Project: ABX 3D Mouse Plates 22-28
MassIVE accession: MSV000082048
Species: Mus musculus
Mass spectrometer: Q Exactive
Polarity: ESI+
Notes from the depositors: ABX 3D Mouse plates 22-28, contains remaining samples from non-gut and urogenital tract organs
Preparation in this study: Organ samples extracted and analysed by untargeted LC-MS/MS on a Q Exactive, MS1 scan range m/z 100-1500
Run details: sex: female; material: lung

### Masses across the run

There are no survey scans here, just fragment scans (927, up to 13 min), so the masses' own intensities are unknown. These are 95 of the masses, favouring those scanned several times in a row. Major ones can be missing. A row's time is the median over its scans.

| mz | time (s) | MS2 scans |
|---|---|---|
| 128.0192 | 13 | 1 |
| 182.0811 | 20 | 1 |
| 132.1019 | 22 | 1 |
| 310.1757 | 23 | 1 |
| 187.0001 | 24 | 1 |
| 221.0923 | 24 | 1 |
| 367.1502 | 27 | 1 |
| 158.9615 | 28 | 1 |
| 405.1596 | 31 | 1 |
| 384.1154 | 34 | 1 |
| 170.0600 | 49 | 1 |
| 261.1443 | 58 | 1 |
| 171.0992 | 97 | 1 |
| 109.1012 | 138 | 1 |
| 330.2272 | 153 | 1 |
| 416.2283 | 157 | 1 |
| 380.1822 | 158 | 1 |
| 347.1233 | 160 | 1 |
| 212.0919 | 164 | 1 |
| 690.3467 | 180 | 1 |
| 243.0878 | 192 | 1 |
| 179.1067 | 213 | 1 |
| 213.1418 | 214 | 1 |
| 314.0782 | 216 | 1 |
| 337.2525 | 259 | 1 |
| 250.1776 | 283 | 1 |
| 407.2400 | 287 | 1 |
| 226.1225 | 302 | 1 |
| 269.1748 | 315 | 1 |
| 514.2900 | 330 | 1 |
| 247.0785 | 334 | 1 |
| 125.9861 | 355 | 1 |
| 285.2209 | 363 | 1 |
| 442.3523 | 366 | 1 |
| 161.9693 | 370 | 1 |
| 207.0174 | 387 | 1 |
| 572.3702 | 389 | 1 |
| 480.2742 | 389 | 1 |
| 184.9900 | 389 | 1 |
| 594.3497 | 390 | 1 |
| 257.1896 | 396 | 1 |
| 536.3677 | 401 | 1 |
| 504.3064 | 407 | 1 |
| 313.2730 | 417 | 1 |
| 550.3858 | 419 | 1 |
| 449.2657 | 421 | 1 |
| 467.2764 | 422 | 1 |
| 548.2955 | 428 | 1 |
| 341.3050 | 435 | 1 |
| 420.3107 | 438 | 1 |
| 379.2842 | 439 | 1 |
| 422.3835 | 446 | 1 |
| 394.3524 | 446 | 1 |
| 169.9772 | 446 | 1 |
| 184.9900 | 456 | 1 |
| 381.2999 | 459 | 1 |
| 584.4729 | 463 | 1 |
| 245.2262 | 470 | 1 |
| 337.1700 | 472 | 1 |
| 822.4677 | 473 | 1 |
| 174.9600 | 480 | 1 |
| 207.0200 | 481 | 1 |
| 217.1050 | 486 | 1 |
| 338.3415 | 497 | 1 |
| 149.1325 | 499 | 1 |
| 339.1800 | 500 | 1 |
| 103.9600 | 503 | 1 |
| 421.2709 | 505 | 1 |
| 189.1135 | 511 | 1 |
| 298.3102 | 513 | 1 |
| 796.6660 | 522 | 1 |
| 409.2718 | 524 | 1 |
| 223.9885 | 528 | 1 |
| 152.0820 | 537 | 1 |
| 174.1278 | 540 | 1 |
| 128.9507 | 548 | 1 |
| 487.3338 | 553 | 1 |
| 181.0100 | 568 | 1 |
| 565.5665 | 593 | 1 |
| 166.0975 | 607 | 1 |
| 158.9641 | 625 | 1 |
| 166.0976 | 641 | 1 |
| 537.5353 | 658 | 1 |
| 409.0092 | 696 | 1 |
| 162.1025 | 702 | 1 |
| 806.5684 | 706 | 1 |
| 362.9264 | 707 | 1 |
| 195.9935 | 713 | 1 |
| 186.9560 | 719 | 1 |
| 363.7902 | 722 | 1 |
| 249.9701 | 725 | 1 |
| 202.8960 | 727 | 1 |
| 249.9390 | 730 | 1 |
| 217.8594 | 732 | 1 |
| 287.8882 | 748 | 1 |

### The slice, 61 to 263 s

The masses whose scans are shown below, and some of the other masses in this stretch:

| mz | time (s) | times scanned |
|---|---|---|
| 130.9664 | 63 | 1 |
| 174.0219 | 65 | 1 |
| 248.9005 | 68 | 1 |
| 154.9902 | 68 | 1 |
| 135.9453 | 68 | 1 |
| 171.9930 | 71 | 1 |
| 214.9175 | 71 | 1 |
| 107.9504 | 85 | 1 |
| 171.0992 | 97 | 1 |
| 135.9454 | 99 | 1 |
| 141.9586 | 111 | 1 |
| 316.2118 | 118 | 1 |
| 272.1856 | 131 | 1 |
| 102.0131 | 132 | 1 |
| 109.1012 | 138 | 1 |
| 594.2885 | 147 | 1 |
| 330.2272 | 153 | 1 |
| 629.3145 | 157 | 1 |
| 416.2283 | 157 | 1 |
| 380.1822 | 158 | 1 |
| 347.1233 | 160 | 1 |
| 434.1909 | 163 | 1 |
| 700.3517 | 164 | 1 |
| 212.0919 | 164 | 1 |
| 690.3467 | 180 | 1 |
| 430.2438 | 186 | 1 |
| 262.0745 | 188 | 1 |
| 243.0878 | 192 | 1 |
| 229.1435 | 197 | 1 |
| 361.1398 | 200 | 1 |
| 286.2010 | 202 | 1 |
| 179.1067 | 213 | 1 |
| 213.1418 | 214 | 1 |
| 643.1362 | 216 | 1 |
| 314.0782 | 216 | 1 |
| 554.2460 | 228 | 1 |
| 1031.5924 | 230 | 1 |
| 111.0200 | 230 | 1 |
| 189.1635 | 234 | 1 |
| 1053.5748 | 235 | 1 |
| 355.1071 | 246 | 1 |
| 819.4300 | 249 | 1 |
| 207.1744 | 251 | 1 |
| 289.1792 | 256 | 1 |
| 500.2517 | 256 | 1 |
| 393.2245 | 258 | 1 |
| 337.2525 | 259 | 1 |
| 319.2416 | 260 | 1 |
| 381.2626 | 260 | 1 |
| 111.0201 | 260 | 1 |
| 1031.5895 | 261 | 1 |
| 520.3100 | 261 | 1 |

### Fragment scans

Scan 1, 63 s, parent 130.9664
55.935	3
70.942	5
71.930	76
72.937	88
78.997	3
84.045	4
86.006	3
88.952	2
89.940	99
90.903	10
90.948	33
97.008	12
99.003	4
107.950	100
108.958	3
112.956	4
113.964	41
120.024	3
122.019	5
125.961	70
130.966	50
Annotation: Reads as iron adduct ion (FeC2H5NO2+). Confidence 0.97.

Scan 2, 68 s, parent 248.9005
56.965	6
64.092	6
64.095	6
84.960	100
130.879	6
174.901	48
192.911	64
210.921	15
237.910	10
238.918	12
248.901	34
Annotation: Reads as inorganic or metal-containing ion. Confidence 0.80.

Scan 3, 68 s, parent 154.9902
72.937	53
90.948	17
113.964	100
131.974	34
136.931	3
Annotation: Reads as inorganic or metal-containing ion. Confidence 0.80.

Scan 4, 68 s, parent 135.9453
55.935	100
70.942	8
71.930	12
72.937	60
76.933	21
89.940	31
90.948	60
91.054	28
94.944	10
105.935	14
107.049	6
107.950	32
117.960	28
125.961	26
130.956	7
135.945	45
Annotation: Reads as inorganic or metal-containing ion. Confidence 0.80.

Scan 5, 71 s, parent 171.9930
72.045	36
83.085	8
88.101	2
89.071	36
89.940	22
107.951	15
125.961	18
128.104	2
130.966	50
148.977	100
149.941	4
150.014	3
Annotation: Reads as inorganic or metal-containing ion. Confidence 0.80.

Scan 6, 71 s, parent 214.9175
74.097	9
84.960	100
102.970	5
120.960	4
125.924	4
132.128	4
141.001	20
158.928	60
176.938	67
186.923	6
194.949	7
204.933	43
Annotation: Reads as inorganic or metal-containing ion. Confidence 0.80.

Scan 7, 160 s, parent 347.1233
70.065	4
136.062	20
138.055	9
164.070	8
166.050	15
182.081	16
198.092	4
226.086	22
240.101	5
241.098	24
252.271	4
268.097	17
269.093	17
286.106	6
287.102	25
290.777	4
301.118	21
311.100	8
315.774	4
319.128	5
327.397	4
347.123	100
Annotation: Best ion formula, uncertain: C17H19N2O6+. Confidence 0.57.
Peak assignments: 347.123 C17H19N2O6+ (precursor); 319.128 C16H19N2O5+ (loss of CO); 301.118 C16H17N2O4+ (loss of CH2O2); 287.102 C15H15N2O4+ (loss of C2H4O2); 286.106 C16H16NO4+ (loss of CH3NO2); 269.093 C15H13N2O3+ (loss of C2H6O3); 268.097 C16H14NO3+ (loss of CH5NO3); 241.098 C14H13N2O2+ (loss of C3H6O4); 240.101 C15H14NO2+ (loss of C2H5NO4); 226.086 C14H12NO2+ (loss of C3H7NO4); 198.092 C13H12NO+ (loss of C4H7NO5); 182.081 C9H12NO3+ (loss of C8H7NO3); 166.050 C8H8NO3+ (loss of C9H11NO3); 164.070 C9H10NO2+ (loss of C8H9NO4); 138.055 C7H8NO2+; 70.065 C4H8N+
Ranked candidates for C17H18N2O6 [M+H]+: O=Cc1cc(CCC(=O)O)c(Cc2[nH]c(C=O)cc2CCC(=O)O)[nH]1, p=14%; other, p=86%

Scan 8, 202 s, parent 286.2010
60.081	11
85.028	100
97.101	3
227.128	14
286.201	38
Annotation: Composition C15H28NO4+; not identified further. Confidence 1.00. Class: Fatty Acyls.
Peak assignments: 286.201 C15H28NO4+ (precursor); 227.128 C12H19O4+ (loss of C3H9N); 85.028 C4H5O2+; 60.081 C3H10N+

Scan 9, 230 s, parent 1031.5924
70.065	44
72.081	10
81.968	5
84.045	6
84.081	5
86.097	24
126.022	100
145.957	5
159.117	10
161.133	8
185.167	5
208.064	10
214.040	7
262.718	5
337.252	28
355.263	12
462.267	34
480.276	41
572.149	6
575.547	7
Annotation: Composition C52H91N2O14S2+; not identified further. Confidence 0.99. Class: Steroids and steroid derivatives.
Peak assignments: 462.267 C26H40NO4S+; 355.263 C24H35O2+; 208.064 C7H14NO4S+; 161.133 C12H17+; 159.117 C12H15+; 126.022 C2H8NO3S+; 86.097 C5H12N+; 84.081 C5H10N+; 84.045 C4H6NO+; 72.081 C4H10N+; 70.065 C4H8N+

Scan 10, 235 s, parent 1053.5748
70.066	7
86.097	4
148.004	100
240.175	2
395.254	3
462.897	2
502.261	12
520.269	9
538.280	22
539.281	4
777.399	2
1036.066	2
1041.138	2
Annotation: Composition C52H90N2NaO14S2+; not identified further. Confidence 1.00. Class: Steroids and steroid derivatives.
Peak assignments: 70.066 C4H8N+
Ranked candidates for C26H45NO7S [2M+Na]+: taurohyocholic acid, CC(CCC(=O)NCCS(=O)(=O)O)C1CCC2C3C(O)C(O)C4CC(O)CCC4(C)C3CCC12C, p=13%; Taurocholic acid, CC(CCC(=O)NCCS(=O)(=O)O)C1CCC2C3C(O)CC4CC(O)CCC4(C)C3CC(O)C12C, p=7%; other, p=80%

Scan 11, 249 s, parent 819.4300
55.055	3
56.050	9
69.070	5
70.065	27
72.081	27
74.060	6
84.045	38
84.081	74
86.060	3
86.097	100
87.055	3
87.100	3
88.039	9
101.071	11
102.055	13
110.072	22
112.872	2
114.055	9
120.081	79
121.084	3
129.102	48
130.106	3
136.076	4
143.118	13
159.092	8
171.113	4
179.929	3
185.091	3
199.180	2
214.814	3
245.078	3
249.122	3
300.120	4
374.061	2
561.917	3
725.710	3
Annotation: By mass alone: 159.092 C10H11N2+, 143.118 C7H15N2O+, 129.102 C6H13N2O+, 120.081 C8H10N+, 114.055 C5H8NO2+, 102.055 C4H8NO2+, 101.071 C4H9N2O+, 88.039 C3H6NO2+, 86.097 C5H12N+, 84.081 C5H10N+, 84.045 C4H6NO+, 74.060 C3H8NO+, 72.081 C4H10N+, 70.065 C4H8N+, 56.050 C3H6N+. Commonly read as 120.081 (phenylalanine immonium), 86.097 (leucine or isoleucine immonium), 84.081 (lysine or pipecolate immonium), though other structures fit. No formula scored well. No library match.

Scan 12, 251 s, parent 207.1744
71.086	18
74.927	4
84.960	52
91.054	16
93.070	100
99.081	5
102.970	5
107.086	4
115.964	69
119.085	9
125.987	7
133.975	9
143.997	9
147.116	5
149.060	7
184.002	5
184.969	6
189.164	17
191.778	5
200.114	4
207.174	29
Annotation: Composition C14H23O+; not identified further. Confidence 0.92.
Peak assignments: 207.174 C14H23O+ (precursor); 189.164 C14H21+ (loss of H2O); 147.116 C11H15+ (loss of C3H8O); 119.085 C9H11+ (loss of C5H12O); 107.086 C8H11+ (loss of C6H12O); 99.081 C6H11O+ (loss of C8H12); 93.070 C7H9+ (loss of C7H14O); 91.054 C7H7+ (loss of C7H16O); 71.086 C5H11+ (loss of C9H12O)

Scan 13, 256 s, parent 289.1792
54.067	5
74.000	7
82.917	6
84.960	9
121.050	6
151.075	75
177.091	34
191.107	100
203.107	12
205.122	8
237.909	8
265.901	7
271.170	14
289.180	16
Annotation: Composition C18H25O3+; not identified further. Confidence 0.99.
Peak assignments: 289.180 C18H25O3+ (precursor); 271.170 C18H23O2+ (loss of H2O); 205.122 C13H17O2+ (loss of C5H8O); 203.107 C13H15O2+ (loss of C5H10O); 191.107 C12H15O2+ (loss of C6H10O); 177.091 C11H13O2+ (loss of C7H12O); 151.075 C9H11O2+ (loss of C9H14O)

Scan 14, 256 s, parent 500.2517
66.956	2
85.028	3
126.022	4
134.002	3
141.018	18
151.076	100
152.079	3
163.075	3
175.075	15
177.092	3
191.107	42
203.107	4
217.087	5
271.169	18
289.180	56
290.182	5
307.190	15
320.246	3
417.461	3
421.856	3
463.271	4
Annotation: Likely formula C24H34O10 ([M+NH4]+, ion C24H38NO10+). Confidence 0.97.
Peak assignments: 307.190 C18H27O4+ (loss of C6H11NO6); 289.180 C18H25O3+; 271.169 C18H23O2+; 217.087 C13H13O3+; 203.107 C13H15O2+; 191.107 C12H15O2+; 175.075 C11H11O2+; 151.076 C9H11O2+; 141.018 C6H5O4+

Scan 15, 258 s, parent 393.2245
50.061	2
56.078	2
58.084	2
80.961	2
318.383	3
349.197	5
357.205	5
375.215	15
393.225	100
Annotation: Likely formula C20H34O6 ([M+Na]+, ion C20H34NaO6+). Confidence 0.92.
Peak assignments: 393.225 C20H34NaO6+ (precursor); 375.215 C20H32NaO5+ (loss of H2O)
Ranked candidates for C20H34O6 [M+Na]+: 6-keto-PGF1a, CCCCCC(O)C=CC1C(O)CC(O)C1CC(=O)CCCCC(=O)O, p=46%; grayanotoxin III, CC1(O)CC23CC(O)C4(O)C(CC(O)C4(C)C)C(C)(O)C2CCC1C3O, p=5%; 19R-Hydroxy-PGE1, CC(O)CCCC(O)C=CC1C(O)CC(=O)C1CCCCCCC(=O)O, p=5%; other, p=44%

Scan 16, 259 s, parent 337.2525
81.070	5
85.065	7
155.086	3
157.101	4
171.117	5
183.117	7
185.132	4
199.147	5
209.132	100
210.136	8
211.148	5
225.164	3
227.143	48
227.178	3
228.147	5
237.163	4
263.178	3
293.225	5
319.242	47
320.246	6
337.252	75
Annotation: Best ion formula, uncertain: C24H33O+. Confidence 0.84.
Peak assignments: 337.252 C24H33O+ (precursor); 319.242 C24H31+ (loss of H2O); 293.225 C22H29+ (loss of C2H4O); 237.163 C18H21+ (loss of C6H12O); 227.143 C16H19O+ (loss of C8H14); 211.148 C16H19+ (loss of C8H14O); 209.132 C16H17+ (loss of C8H16O); 185.132 C14H17+ (loss of C10H16O); 183.117 C14H15+ (loss of C10H18O); 171.117 C13H15+ (loss of C11H18O); 85.065 C5H9O+; 81.070 C6H9+

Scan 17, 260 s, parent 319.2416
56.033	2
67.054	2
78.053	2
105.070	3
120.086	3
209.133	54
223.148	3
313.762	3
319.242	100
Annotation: Composition C24H31+; not identified further. Confidence 0.95.
Peak assignments: 319.242 C24H31+ (precursor); 223.148 C17H19+ (loss of C7H12); 209.133 C16H17+ (loss of C8H14); 105.070 C8H9+; 67.054 C5H7+

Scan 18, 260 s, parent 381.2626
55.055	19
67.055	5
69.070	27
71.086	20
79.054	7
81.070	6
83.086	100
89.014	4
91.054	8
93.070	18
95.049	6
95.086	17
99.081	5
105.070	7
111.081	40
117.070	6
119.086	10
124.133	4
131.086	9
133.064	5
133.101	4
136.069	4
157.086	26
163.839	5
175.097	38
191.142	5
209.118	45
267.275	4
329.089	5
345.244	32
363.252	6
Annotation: Composition C22H37O5+; not identified further. Confidence 0.99.
Peak assignments: 363.252 C22H35O4+ (loss of H2O); 345.244 C22H33O3+ (loss of 2 H2O); 209.118 C12H17O3+ (loss of C10H20O2); 175.097 C8H15O4+; 157.086 C8H13O3+; 133.101 C10H13+; 131.086 C10H11+; 119.086 C9H11+; 117.070 C9H9+; 111.081 C7H11O+; 105.070 C8H9+; 99.081 C6H11O+; 95.086 C7H11+; 95.049 C6H7O+; 93.070 C7H9+; 91.054 C7H7+; 83.086 C6H11+; 81.070 C6H9+; 79.054 C6H7+; 71.086 C5H11+; 69.070 C5H9+; 67.055 C5H7+; 55.055 C4H7+

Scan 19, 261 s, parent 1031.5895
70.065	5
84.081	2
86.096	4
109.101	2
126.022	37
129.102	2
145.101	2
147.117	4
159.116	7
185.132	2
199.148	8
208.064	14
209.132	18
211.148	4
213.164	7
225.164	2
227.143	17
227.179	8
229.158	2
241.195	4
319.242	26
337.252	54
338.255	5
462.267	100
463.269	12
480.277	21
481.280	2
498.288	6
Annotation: Composition C52H91N2O14S2+; not identified further. Confidence 1.00. Class: Steroids and steroid derivatives.
Peak assignments: 462.267 C26H40NO4S+; 227.179 C17H23+; 227.143 C16H19O+; 213.164 C16H21+; 211.148 C16H19+; 208.064 C7H14NO4S+; 199.148 C15H19+; 159.116 C12H15+; 126.022 C2H8NO3S+; 86.096 C5H12N+; 70.065 C4H8N+

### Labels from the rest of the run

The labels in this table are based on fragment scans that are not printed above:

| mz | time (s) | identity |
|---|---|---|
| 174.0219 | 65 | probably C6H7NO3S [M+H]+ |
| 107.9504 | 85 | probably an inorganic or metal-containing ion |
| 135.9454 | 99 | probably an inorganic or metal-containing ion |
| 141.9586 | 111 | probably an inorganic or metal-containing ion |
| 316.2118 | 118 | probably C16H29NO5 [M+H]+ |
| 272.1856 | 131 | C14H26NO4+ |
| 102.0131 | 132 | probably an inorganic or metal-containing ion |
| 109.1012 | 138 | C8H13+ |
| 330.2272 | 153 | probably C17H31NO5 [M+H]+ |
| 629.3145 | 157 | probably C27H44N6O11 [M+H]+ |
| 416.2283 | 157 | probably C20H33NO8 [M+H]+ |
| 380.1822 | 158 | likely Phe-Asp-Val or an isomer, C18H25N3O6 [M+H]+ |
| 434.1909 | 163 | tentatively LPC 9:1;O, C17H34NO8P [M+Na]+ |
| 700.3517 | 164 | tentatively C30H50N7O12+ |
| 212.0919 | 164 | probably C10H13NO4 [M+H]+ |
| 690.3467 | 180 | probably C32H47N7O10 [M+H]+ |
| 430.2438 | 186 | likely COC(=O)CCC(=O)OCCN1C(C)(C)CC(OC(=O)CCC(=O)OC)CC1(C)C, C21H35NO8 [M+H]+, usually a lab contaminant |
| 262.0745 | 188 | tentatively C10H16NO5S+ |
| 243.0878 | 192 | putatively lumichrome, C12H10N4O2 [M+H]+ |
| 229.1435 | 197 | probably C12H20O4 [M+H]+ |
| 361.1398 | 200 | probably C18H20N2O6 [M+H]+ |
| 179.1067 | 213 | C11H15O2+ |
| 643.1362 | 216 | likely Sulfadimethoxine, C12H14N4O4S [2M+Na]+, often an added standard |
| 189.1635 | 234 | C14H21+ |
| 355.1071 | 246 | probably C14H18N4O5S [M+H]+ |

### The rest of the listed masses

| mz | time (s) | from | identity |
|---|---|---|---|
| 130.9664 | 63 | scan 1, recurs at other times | probably an iron adduct ion (perhaps background, or a peak's tail) |
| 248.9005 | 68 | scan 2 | probably an inorganic or metal-containing ion |
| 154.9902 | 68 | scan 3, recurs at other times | probably an inorganic or metal-containing ion (perhaps background, or a peak's tail) |
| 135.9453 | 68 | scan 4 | probably an inorganic or metal-containing ion |
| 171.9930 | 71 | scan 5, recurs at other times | probably an inorganic or metal-containing ion (perhaps background, or a peak's tail) |
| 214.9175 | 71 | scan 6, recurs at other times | probably an inorganic or metal-containing ion (perhaps background, or a peak's tail) |
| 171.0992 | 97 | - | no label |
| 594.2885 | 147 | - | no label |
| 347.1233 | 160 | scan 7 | tentatively C17H19N2O6+ |
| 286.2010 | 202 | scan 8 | C15H28NO4+ |
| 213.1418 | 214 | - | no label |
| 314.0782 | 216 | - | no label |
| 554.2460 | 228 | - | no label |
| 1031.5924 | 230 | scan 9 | C52H91N2O14S2+ |
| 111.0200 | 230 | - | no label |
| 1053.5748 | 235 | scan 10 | C52H90N2NaO14S2+ |
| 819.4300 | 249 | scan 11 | no label |
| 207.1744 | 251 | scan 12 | C14H23O+ |
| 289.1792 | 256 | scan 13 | C18H25O3+ |
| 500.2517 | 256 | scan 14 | probably C24H34O10 [M+NH4]+ |
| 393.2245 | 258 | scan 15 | probably C20H34O6 [M+Na]+ |
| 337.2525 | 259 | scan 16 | tentatively C24H33O+ |
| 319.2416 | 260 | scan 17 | C24H31+ |
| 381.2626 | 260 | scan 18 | C22H37O5+ |
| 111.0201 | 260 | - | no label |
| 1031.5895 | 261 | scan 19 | C52H91N2O14S2+ |
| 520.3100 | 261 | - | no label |